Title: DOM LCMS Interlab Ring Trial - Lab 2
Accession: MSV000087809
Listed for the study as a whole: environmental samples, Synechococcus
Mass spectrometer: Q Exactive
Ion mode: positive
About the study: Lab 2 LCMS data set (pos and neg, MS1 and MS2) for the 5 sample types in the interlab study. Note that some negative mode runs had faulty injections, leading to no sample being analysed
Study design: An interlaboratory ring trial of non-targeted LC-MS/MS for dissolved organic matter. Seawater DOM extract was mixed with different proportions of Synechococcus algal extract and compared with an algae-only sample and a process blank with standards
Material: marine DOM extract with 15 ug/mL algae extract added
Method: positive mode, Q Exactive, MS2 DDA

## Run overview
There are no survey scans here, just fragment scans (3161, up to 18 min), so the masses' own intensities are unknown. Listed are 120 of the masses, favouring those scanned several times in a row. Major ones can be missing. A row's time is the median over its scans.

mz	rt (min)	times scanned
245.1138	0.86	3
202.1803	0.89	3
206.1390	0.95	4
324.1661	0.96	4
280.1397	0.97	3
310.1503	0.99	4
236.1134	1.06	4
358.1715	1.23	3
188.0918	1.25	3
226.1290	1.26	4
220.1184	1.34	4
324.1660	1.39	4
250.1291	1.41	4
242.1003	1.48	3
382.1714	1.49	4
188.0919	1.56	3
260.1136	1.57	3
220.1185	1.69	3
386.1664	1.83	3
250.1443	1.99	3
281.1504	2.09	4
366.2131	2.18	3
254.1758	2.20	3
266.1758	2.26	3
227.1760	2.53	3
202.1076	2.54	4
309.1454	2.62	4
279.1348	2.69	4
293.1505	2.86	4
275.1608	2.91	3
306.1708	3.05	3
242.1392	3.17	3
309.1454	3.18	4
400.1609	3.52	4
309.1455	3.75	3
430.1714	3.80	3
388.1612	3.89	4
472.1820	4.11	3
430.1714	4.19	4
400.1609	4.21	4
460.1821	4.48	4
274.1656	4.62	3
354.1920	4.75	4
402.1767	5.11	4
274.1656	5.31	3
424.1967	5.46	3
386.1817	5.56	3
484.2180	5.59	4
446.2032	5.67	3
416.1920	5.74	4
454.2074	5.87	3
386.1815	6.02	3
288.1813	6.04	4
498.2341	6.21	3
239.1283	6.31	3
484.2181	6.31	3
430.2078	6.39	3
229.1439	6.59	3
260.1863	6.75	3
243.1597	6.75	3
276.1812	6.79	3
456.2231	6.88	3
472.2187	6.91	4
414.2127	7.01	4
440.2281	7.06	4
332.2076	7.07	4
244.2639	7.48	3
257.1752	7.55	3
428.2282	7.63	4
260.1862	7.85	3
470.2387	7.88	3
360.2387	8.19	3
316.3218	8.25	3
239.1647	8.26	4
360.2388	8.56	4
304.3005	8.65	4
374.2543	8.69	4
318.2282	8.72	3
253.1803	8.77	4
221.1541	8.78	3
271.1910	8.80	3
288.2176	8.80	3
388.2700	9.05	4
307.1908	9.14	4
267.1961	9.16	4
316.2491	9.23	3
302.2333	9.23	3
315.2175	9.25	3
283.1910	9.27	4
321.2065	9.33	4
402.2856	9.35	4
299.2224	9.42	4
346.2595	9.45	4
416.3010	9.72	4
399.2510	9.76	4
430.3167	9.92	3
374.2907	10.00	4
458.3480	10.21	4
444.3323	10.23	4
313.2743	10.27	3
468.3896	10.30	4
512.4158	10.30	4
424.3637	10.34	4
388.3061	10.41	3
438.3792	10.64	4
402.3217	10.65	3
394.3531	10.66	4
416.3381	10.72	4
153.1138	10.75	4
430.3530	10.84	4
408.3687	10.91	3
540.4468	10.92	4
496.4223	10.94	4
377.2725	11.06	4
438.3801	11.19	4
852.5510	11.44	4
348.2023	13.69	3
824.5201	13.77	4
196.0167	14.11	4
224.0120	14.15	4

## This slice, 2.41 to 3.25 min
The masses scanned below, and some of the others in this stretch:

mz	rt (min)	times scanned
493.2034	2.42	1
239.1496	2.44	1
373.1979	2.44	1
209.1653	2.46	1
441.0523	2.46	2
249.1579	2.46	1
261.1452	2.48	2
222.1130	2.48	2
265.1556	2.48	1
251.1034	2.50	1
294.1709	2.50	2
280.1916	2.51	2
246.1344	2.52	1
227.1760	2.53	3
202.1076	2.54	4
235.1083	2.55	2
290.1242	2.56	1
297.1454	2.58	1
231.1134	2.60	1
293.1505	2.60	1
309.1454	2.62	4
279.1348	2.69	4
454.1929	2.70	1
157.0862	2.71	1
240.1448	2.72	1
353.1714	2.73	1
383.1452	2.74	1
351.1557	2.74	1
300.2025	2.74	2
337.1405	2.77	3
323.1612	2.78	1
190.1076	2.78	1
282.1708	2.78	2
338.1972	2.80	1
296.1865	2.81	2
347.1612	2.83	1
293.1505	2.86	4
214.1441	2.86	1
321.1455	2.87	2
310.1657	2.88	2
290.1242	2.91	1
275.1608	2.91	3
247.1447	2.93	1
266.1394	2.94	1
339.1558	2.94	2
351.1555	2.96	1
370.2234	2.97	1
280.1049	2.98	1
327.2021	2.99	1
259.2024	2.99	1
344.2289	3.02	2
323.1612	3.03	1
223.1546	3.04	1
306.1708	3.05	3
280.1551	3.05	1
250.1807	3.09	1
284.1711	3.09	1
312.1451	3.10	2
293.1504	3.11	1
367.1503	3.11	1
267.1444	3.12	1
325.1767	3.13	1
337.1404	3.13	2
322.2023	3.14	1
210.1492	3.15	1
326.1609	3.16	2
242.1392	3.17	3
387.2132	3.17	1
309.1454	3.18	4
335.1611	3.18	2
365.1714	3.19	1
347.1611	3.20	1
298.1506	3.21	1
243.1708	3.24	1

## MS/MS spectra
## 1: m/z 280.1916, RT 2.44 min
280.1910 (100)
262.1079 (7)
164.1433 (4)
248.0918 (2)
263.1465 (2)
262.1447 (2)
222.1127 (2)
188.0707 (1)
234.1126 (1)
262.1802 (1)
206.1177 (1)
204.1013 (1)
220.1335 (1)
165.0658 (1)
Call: Tentative composition C16H26NO3+.

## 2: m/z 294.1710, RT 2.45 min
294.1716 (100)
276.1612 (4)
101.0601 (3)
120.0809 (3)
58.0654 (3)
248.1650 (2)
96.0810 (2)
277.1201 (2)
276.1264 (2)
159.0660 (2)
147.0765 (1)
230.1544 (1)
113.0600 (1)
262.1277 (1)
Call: The ion is C16H24NO4+. Estimated probability 0.99.
Fragment ions: 294.1716: C16H24NO4+ (precursor); 248.1650: C15H22NO2+ (loss of CH2O2); 230.1544: C15H20NO+ (loss of CH2O2 + H2O); 159.0660: C7H11O4+; 120.0809: C8H10N+; 113.0600: C6H9O2+; 101.0601: C5H9O2+; 96.0810: C6H10N+; 58.0654: C3H8N+

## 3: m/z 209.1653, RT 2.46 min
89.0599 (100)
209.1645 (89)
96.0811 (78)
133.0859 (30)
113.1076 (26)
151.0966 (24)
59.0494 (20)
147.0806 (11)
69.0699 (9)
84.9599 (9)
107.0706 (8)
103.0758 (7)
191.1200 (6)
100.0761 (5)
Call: The ion is C12H21N2O+. Another ion of the same compound would help confirm this.

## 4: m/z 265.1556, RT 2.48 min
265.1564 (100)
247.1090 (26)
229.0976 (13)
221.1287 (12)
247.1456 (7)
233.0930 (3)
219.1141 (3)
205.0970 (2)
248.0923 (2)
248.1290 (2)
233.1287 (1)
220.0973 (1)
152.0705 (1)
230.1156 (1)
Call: Tentative composition C14H21N2O3+. A better scan would help confirm this.

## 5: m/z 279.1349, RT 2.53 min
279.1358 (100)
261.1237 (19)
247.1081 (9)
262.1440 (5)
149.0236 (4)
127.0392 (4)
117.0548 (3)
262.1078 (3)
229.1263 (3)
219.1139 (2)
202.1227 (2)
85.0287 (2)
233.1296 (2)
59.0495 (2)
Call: Tentative composition C14H19N2O4+. A better scan would help confirm this. Estimated probability 0.83.
Fragment ions: 279.1358: C14H19N2O4+ (precursor); 262.1078: C14H16NO4+ (loss of NH3); 261.1237: C14H17N2O3+ (loss of H2O); 247.1081: C13H15N2O3+ (loss of CH4O); 233.1296: C13H17N2O2+ (loss of CH2O2); 219.1139: C12H15N2O2+ (loss of C2H4O2); 202.1227: C13H16NO+ (loss of CH3NO3); 149.0236: C8H5O3+; 127.0392: C6H7O3+; 117.0548: C5H9O3+; 85.0287: C4H5O2+; 59.0495: C3H7O+

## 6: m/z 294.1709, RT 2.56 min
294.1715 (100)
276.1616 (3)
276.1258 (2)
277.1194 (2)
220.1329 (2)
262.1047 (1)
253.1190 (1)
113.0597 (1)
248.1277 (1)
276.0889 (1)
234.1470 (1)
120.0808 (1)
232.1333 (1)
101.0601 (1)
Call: Tentative composition C16H24NO4+. Estimated probability 0.57.
Fragment ions: 294.1715: C16H24NO4+ (precursor); 248.1277: C14H18NO3+ (loss of C2H6O); 232.1333: C14H18NO2+ (loss of C2H6O2); 220.1329: C13H18NO2+ (loss of C3H6O2); 120.0808: C8H10N+; 113.0597: C6H9O2+; 101.0601: C5H9O2+

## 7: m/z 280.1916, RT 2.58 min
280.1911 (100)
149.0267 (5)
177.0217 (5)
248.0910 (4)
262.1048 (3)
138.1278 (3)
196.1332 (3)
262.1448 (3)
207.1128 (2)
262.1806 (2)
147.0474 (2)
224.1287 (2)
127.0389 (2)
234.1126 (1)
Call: Losses from the precursor: H2O to 262.1806, C4H8 to 224.1287. By mass alone: 138.1278 C9H16N+, 127.0389 C6H7O3+. No formula scored well. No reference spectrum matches.

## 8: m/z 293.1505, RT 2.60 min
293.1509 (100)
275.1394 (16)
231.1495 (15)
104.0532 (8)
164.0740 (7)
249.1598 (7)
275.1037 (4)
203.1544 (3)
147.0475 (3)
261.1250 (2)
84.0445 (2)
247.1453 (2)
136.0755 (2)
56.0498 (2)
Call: Tentative composition C15H21N2O4+. Estimated probability 0.52.
Fragment ions: 293.1509: C15H21N2O4+ (precursor); 275.1394: C15H19N2O3+ (loss of H2O); 249.1598: C14H21N2O2+ (loss of CO2); 247.1453: C14H19N2O2+ (loss of CH2O2); 231.1495: C14H19N2O+ (loss of CH2O3); 203.1544: C13H19N2+ (loss of C2H2O4); 136.0755: C8H10NO+; 84.0445: C4H6NO+; 56.0498: C3H6N+

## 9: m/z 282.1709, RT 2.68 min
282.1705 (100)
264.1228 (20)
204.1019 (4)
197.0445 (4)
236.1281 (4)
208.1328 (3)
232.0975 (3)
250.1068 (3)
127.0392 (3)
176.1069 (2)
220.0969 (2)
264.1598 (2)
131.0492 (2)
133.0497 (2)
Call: Likely formula C15H23NO4 ([M+H]+, ion C15H24NO4+).

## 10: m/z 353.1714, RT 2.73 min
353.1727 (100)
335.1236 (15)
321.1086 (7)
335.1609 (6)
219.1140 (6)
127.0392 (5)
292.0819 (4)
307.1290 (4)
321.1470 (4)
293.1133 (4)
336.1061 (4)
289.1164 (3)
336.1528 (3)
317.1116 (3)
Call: Losses from the precursor: H2O to 335.1609, C2H6O to 307.1290. By mass alone: 127.0392 C6H7O3+. No formula scored well. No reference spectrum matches.

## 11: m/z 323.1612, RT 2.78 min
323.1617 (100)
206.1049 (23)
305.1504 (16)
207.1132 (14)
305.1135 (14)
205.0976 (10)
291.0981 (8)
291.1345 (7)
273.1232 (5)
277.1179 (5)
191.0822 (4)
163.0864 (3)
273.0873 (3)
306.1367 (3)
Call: Tentative composition C16H23N2O5+. Estimated probability 0.88.
Fragment ions: 323.1617: C16H23N2O5+ (precursor); 305.1504: C16H21N2O4+ (loss of H2O); 291.1345: C15H19N2O4+ (loss of CH4O); 277.1179: C14H17N2O4+ (loss of C2H6O); 273.1232: C15H17N2O3+; 207.1132: C11H15N2O2+; 206.1049: C11H14N2O2+•; 205.0976: C11H13N2O2+; 191.0822: C10H11N2O2+; 163.0864: C9H11N2O+

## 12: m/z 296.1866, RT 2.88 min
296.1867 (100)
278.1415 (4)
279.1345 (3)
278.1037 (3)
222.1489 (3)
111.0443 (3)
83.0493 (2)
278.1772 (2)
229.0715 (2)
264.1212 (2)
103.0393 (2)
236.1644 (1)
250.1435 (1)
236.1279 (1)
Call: The ion is C16H26NO4+. A better scan would help confirm this.

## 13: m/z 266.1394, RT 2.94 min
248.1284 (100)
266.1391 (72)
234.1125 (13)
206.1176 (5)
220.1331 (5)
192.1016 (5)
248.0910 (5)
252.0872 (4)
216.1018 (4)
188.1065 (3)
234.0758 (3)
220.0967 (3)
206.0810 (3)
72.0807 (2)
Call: The ion is C14H20NO4+. Estimated probability 1.00.
Fragment ions: 266.1391: C14H20NO4+ (precursor); 248.1284: C14H18NO3+ (loss of H2O); 234.1125: C13H16NO3+ (loss of CH4O); 220.1331: C13H18NO2+ (loss of CH2O2); 206.1176: C12H16NO2+ (loss of C2H4O2); 192.1016: C11H14NO2+ (loss of C3H6O2)

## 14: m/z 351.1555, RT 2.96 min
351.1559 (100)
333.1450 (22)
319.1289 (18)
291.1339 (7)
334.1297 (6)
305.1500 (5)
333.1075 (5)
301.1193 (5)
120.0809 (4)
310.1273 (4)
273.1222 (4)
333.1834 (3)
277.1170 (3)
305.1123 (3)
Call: Tentative composition C17H23N2O6+. Estimated probability 0.75.
Fragment ions: 351.1559: C17H23N2O6+ (precursor); 334.1297: C17H20NO6+ (loss of NH3); 333.1450: C17H21N2O5+ (loss of H2O); 319.1289: C16H19N2O5+ (loss of CH4O); 305.1500: C16H21N2O4+ (loss of CH2O2); 305.1123: C15H17N2O5+ (loss of C2H6O); 301.1193: C16H17N2O4+; 291.1339: C15H19N2O4+ (loss of C2H4O2); 273.1222: C12H19NO6+•; 120.0809: C8H10N+

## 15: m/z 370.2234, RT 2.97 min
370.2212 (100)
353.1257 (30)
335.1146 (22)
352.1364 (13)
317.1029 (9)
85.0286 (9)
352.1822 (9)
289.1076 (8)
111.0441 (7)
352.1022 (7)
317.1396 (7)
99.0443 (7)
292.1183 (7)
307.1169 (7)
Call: Likely metal adduct ion. Estimated probability 0.57.

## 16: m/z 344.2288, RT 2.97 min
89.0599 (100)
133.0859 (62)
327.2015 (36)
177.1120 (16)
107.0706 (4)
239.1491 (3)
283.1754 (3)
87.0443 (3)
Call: Best structure, with high confidence: heptaethylene glycol, OCCOCCOCCOCCOCCOCCOCCO (C14H30O8, [M+NH4]+). Estimated probability 0.96. Class: Organooxygen compounds.
Fragment ions: 327.2015: C14H31O8+ (loss of NH3); 177.1120: C8H17O4+; 133.0859: C6H13O3+; 89.0599: C4H9O2+
Structure candidates for C14H30O8 [M+NH4]+, most likely first: heptaethylene glycol, OCCOCCOCCOCCOCCOCCOCCO 96%; other 4%

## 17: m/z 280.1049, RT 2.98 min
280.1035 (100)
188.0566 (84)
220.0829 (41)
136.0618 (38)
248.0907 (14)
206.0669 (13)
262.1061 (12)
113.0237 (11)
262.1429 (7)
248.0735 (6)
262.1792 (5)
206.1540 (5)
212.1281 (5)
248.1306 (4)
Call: Likely formula C11H13N5O4 ([M+H]+, ion C11H14N5O4+). Estimated probability 0.95. Class: Carboxylic acids and derivatives.
Fragment ions: 280.1035: C11H14N5O4+ (precursor); 220.0829: C9H10N5O2+ (loss of C2H4O2); 206.0669: C8H8N5O2+ (loss of C3H6O2); 188.0566: C8H6N5O+ (loss of C3H8O3); 136.0618: C5H6N5+; 113.0237: C5H5O3+
Structure candidates for C11H13N5O4 [M+H]+, most likely first: COC(=O)CC(Nc1ncnc2nc[nH]c12)C(=O)OC (in silico) 17%; other 83%

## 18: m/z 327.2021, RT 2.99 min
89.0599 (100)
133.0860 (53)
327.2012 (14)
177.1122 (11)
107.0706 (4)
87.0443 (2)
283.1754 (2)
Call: Appears at about the same time as scan 16, and the two masses fit one molecule, C14H30O8, as [M+NH4]+ there and [M+H]+ here. So this ion is probably C14H31O8+.
Fragment ions: 327.2012: C14H31O8+ (precursor); 177.1122: C8H17O4+; 133.0860: C6H13O3+; 107.0706: C4H11O3+; 89.0599: C4H9O2+

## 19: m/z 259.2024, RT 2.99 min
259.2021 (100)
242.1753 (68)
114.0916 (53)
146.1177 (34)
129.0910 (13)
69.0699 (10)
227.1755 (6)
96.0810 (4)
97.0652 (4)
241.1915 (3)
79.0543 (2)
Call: Likely formula C13H26N2O3 ([M+H]+, ion C13H27N2O3+). Estimated probability 0.98. Class: Fatty Acyls.
Fragment ions: 259.2021: C13H27N2O3+ (precursor); 242.1753: C13H24NO3+ (loss of NH3); 241.1915: C13H25N2O2+ (loss of H2O); 227.1755: C12H23N2O2+ (loss of CH4O); 146.1177: C7H16NO2+; 129.0910: C7H13O2+; 114.0916: C6H12NO+; 97.0652: C6H9O+; 96.0810: C6H10N+; 69.0699: C5H9+
Structure candidates for C13H26N2O3 [M+H]+, most likely first: methyl 6-(6-aminohexanoylamino)hexanoate, COC(=O)CCCCCNC(=O)CCCCCN (in silico) 21%; other 79%

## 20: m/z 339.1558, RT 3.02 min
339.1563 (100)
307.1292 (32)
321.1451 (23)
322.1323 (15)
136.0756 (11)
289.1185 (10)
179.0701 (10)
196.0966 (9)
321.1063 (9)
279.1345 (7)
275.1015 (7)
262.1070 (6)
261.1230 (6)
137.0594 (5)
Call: Likely formula C16H22N2O6 ([M+H]+, ion C16H23N2O6+). Estimated probability 0.83.
Fragment ions: 339.1563: C16H23N2O6+ (precursor); 321.1451: C16H21N2O5+ (loss of H2O); 307.1292: C15H19N2O5+ (loss of CH4O); 289.1185: C15H17N2O4+; 279.1345: C14H19N2O4+ (loss of C2H4O2); 262.1070: C14H16NO4+ (loss of C2H7NO2); 261.1230: C14H17N2O3+ (loss of C2H6O3); 196.0966: C10H14NO3+; 179.0701: C10H11O3+; 137.0594: C8H9O2+; 136.0756: C8H10NO+

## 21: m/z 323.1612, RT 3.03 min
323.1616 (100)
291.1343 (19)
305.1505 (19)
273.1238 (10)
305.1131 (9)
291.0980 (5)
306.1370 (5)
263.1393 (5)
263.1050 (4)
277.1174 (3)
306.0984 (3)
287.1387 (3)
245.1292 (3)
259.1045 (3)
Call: Tentative composition C16H23N2O5+. Estimated probability 0.81.
Fragment ions: 323.1616: C16H23N2O5+ (precursor); 305.1505: C16H21N2O4+ (loss of H2O); 291.1343: C15H19N2O4+ (loss of CH4O); 287.1387: C16H19N2O3+ (loss of 2 H2O); 273.1238: C15H17N2O3+; 263.1393: C14H19N2O3+ (loss of C2H4O2); 245.1292: C14H17N2O2+ (loss of C2H6O3)

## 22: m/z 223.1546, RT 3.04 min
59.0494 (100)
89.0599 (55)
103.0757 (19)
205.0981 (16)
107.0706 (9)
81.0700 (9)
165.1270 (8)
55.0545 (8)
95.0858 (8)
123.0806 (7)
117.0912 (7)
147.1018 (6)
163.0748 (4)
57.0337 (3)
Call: Likely formula C10H22O5 ([M+H]+, ion C10H23O5+). Estimated probability 0.95.
Fragment ions: 147.1018: C7H15O3+ (loss of C3H8O2); 117.0912: C6H13O2+; 107.0706: C4H11O3+; 103.0757: C5H11O2+; 95.0858: C7H11+; 89.0599: C4H9O2+; 81.0700: C6H9+; 59.0494: C3H7O+; 55.0545: C4H7+

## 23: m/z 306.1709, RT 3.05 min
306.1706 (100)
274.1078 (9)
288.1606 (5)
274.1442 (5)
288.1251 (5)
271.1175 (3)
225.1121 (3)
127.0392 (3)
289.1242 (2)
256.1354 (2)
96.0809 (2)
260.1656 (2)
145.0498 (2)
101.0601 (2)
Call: Tentative composition C17H24NO4+. Estimated probability 0.80.
Fragment ions: 306.1706: C17H24NO4+ (precursor); 288.1606: C17H22NO3+ (loss of H2O); 274.1442: C16H20NO3+ (loss of CH4O); 260.1656: C16H22NO2+ (loss of CH2O2); 225.1121: C12H17O4+ (loss of C5H7N); 145.0498: C6H9O4+; 127.0392: C6H7O3+; 101.0601: C5H9O2+; 96.0809: C6H10N+

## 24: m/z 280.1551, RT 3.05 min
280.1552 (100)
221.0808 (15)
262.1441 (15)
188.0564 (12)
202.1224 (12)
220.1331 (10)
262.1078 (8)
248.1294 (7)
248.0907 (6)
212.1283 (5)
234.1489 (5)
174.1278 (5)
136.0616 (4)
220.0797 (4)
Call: The ion is C15H22NO4+. Estimated probability 1.00.
Fragment ions: 280.1552: C15H22NO4+ (precursor); 262.1441: C15H20NO3+ (loss of H2O); 248.1294: C14H18NO3+ (loss of CH4O); 234.1489: C14H20NO2+ (loss of CH2O2); 221.0808: C12H13O4+ (loss of C3H9N); 220.1331: C13H18NO2+ (loss of C2H4O2); 212.1283: C11H18NO3+ (loss of C4H4O); 202.1224: C13H16NO+ (loss of C2H6O3); 174.1278: C12H16N+; 136.0616: C4H10NO4+

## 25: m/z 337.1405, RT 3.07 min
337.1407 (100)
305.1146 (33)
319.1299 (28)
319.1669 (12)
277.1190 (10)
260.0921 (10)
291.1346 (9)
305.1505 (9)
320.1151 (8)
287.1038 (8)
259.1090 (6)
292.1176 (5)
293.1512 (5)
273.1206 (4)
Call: Tentative composition C16H21N2O6+. Estimated probability 0.81.
Fragment ions: 337.1407: C16H21N2O6+ (precursor); 319.1299: C16H19N2O5+ (loss of H2O); 305.1146: C15H17N2O5+ (loss of CH4O); 293.1512: C15H21N2O4+ (loss of CO2); 292.1176: C15H18NO5+ (loss of CH3NO); 291.1346: C15H19N2O4+ (loss of CH2O2); 287.1038: C15H15N2O4+; 277.1190: C14H17N2O4+ (loss of C2H4O2); 273.1206: C12H19NO6+•; 260.0921: C14H14NO4+ (loss of C2H7NO2); 259.1090: C14H15N2O3+ (loss of C2H6O3)

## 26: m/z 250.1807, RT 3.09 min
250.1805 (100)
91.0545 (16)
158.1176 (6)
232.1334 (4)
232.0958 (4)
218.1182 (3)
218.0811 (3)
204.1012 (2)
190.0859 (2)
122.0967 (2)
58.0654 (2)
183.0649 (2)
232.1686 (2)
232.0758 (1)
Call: The ion is C15H24NO2+. Estimated probability 0.99.
Fragment ions: 250.1805: C15H24NO2+ (precursor); 158.1176: C8H16NO2+ (loss of C7H8); 122.0967: C8H12N+; 91.0545: C7H7+; 58.0654: C3H8N+
Structure candidates, most likely first: C[N+](C)(CCCCCC(=O)O)Cc1ccccc1 as [M]+ (in silico) 9%; 8-(benzylamino)octanoic acid, O=C(O)CCCCCCCNCc1ccccc1 as [M+H]+ 3%; other 88%

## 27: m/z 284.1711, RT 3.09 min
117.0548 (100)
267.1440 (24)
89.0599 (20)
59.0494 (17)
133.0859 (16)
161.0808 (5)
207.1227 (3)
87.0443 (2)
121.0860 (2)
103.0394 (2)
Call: [M+NH4]+ of C11H22O7; best candidate, uncertain: COC(=O)COCCOCCOCCOCCO. Estimated probability 0.69.
Fragment ions: 267.1440: C11H23O7+ (loss of NH3); 133.0859: C6H13O3+; 117.0548: C5H9O3+; 89.0599: C4H9O2+; 59.0494: C3H7O+
Structure candidates for C11H22O7 [M+NH4]+, most likely first: COC(=O)COCCOCCOCCOCCO 69%; other 31%

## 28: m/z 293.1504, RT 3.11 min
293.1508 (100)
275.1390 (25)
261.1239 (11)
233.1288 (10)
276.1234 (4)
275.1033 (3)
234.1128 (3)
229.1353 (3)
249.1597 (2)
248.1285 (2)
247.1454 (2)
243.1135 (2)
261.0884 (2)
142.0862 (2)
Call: The ion is C15H21N2O4+. Estimated probability 1.00.
Fragment ions: 293.1508: C15H21N2O4+ (precursor); 276.1234: C15H18NO4+ (loss of NH3); 275.1390: C15H19N2O3+ (loss of H2O); 261.1239: C14H17N2O3+ (loss of CH4O); 249.1597: C14H21N2O2+ (loss of CO2); 248.1285: C14H18NO3+ (loss of CH3NO); 247.1454: C14H19N2O2+ (loss of CH2O2); 243.1135: C14H15N2O2+; 234.1128: C13H16NO3+ (loss of C2H5NO); 233.1288: C13H17N2O2+ (loss of C2H4O2); 142.0862: C7H12NO2+

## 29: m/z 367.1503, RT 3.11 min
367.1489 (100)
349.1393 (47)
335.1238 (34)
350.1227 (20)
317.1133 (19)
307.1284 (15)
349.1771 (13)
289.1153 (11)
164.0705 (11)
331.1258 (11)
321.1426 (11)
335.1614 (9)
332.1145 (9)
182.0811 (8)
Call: The ion is C17H23N2O7+. Estimated probability 0.97.
Fragment ions: 367.1489: C17H23N2O7+ (precursor); 350.1227: C17H20NO7+ (loss of NH3); 349.1393: C17H21N2O6+ (loss of H2O); 335.1238: C16H19N2O6+ (loss of CH4O); 332.1145: C17H18NO6+ (loss of H2O + NH3); 317.1133: C16H17N2O5+; 307.1284: C15H19N2O5+ (loss of C2H4O2); 289.1153: C12H19NO7+•; 182.0811: C9H12NO3+; 164.0705: C9H10NO2+

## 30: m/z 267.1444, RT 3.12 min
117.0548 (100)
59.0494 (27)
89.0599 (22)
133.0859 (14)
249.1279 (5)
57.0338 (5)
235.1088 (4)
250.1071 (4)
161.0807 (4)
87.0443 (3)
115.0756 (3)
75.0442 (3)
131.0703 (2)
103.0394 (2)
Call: Elutes with scan 27, and the two masses fit one molecule, C11H22O7, as [M+NH4]+ there and [M+H]+ here. That would make the ion C11H23O7+.
Fragment ions: 161.0807: C7H13O4+; 133.0859: C6H13O3+; 117.0548: C5H9O3+; 103.0394: C4H7O3+; 89.0599: C4H9O2+; 87.0443: C4H7O2+; 59.0494: C3H7O+

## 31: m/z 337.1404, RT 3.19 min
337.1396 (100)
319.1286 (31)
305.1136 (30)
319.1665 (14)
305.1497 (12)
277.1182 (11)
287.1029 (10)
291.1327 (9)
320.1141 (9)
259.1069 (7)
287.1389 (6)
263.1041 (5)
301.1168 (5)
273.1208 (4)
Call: Tentative composition C16H21N2O6+. Estimated probability 0.81.
Fragment ions: 337.1396: C16H21N2O6+ (precursor); 320.1141: C16H18NO6+ (loss of NH3); 319.1286: C16H19N2O5+ (loss of H2O); 305.1136: C15H17N2O5+ (loss of CH4O); 287.1029: C15H15N2O4+; 277.1182: C14H17N2O4+ (loss of C2H4O2); 273.1208: C12H19NO6+•

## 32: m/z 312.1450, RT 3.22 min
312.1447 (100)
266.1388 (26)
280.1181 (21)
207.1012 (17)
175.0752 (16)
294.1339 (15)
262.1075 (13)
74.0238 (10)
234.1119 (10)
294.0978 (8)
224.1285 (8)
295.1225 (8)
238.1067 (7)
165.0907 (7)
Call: Likely formula C15H21NO6 ([M+H]+, ion C15H22NO6+). Estimated probability 0.88.
Fragment ions: 312.1447: C15H22NO6+ (precursor); 294.1339: C15H20NO5+ (loss of H2O); 280.1181: C14H18NO5+ (loss of CH4O); 266.1388: C14H20NO4+ (loss of CH2O2); 262.1075: C14H16NO4+; 238.1067: C12H16NO4+ (loss of C3H6O2); 234.1119: C13H16NO3+ (loss of C2H6O3); 224.1285: C12H18NO3+ (loss of C3H4O3); 207.1012: C12H15O3+; 175.0752: C11H11O2+; 165.0907: C10H13O2+; 74.0238: C2H4NO2+
Structure candidates for C15H21NO6 [M+H]+, most likely first: Domoic acid, CC(=CC=CC(C)C(=O)O)C1CNC(C(=O)O)C1CC(=O)O 21%; other 79%

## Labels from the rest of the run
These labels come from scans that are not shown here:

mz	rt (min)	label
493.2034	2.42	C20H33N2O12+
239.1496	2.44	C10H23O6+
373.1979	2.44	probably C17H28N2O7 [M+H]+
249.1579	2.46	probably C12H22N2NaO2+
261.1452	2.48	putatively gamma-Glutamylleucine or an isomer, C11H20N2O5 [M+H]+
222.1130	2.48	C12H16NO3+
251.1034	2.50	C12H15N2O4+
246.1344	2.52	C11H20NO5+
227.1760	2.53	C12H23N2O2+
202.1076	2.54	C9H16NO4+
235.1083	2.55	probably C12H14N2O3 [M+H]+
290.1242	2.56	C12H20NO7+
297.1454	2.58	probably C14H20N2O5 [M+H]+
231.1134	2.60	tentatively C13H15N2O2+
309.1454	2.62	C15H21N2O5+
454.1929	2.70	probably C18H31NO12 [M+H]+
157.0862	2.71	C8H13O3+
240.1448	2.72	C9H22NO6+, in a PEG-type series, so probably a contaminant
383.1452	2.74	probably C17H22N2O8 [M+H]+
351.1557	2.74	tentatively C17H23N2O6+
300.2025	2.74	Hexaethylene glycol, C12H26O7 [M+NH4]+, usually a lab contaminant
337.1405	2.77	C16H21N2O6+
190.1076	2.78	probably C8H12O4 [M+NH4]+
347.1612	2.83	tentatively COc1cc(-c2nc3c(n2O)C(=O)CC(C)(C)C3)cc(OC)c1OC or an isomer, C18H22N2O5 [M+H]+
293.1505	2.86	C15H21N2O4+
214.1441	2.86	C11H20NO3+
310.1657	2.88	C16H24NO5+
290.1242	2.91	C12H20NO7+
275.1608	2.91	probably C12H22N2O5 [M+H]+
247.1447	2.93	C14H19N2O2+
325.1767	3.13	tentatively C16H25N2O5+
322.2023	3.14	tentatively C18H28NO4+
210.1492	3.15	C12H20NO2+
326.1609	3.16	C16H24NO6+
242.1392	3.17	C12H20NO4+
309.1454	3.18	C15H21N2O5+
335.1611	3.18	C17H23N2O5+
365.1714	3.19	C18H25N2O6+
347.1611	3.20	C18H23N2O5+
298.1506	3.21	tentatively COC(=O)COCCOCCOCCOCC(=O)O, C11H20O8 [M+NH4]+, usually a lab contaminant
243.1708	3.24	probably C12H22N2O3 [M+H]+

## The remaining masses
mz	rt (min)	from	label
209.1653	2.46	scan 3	probably C12H21N2O+
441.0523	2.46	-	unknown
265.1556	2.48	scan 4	tentatively C14H21N2O3+
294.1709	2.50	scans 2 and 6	C16H24NO4+
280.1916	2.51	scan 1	tentatively C16H26NO3+
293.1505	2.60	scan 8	tentatively C15H21N2O4+
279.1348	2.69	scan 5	tentatively C14H19N2O4+
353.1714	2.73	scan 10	unknown
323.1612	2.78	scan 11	tentatively C16H23N2O5+
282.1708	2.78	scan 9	probably C15H23NO4 [M+H]+
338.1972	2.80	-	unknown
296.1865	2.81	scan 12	probably C16H26NO4+
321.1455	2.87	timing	probably [M+H-H2O]+ of the molecule that gives 339.1558 (C16H22N2O6)
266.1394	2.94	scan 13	C14H20NO4+
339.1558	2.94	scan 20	probably C16H22N2O6 [M+H]+
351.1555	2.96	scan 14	tentatively C17H23N2O6+
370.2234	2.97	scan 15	probably a metal adduct ion
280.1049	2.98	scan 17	probably C11H13N5O4 [M+H]+
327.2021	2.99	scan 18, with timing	probably [M+H]+ of the molecule that gives 344.2289 (heptaethylene glycol), usually a lab contaminant
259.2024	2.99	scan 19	probably C13H26N2O3 [M+H]+
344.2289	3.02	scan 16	heptaethylene glycol, C14H30O8 [M+NH4]+, usually a lab contaminant
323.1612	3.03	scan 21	tentatively C16H23N2O5+
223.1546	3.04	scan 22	probably C10H22O5 [M+H]+
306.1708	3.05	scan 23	tentatively C17H24NO4+
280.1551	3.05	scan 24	C15H22NO4+
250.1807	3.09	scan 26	C15H24NO2+
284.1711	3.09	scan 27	tentatively COC(=O)COCCOCCOCCOCCO, C11H22O7 [M+NH4]+, usually a lab contaminant
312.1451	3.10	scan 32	probably C15H21NO6 [M+H]+
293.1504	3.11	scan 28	C15H21N2O4+
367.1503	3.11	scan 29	C17H23N2O7+
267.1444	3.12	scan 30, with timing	probably [M+H]+ of the molecule that gives 284.1711 (tentatively COC(=O)COCCOCCOCCOCCO), usually a lab contaminant
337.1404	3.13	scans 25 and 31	tentatively C16H21N2O6+
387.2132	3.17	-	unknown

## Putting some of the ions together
- At 2.94 min, 2 masses probably come from one molecule, C16H22N2O6: 339.1558 [M+H]+ and 321.1455 [M+H-H2O]+.
- At 3.02 min, 2 masses probably come from one molecule, heptaethylene glycol (C14H30O8), usually a lab contaminant: 344.2289 [M+NH4]+ and 327.2021 [M+H]+.
- At 3.09 min, 2 masses probably come from one molecule, tentatively COC(=O)COCCOCCOCCOCCO (C11H22O7), usually a lab contaminant: 284.1711 [M+NH4]+ and 267.1444 [M+H]+.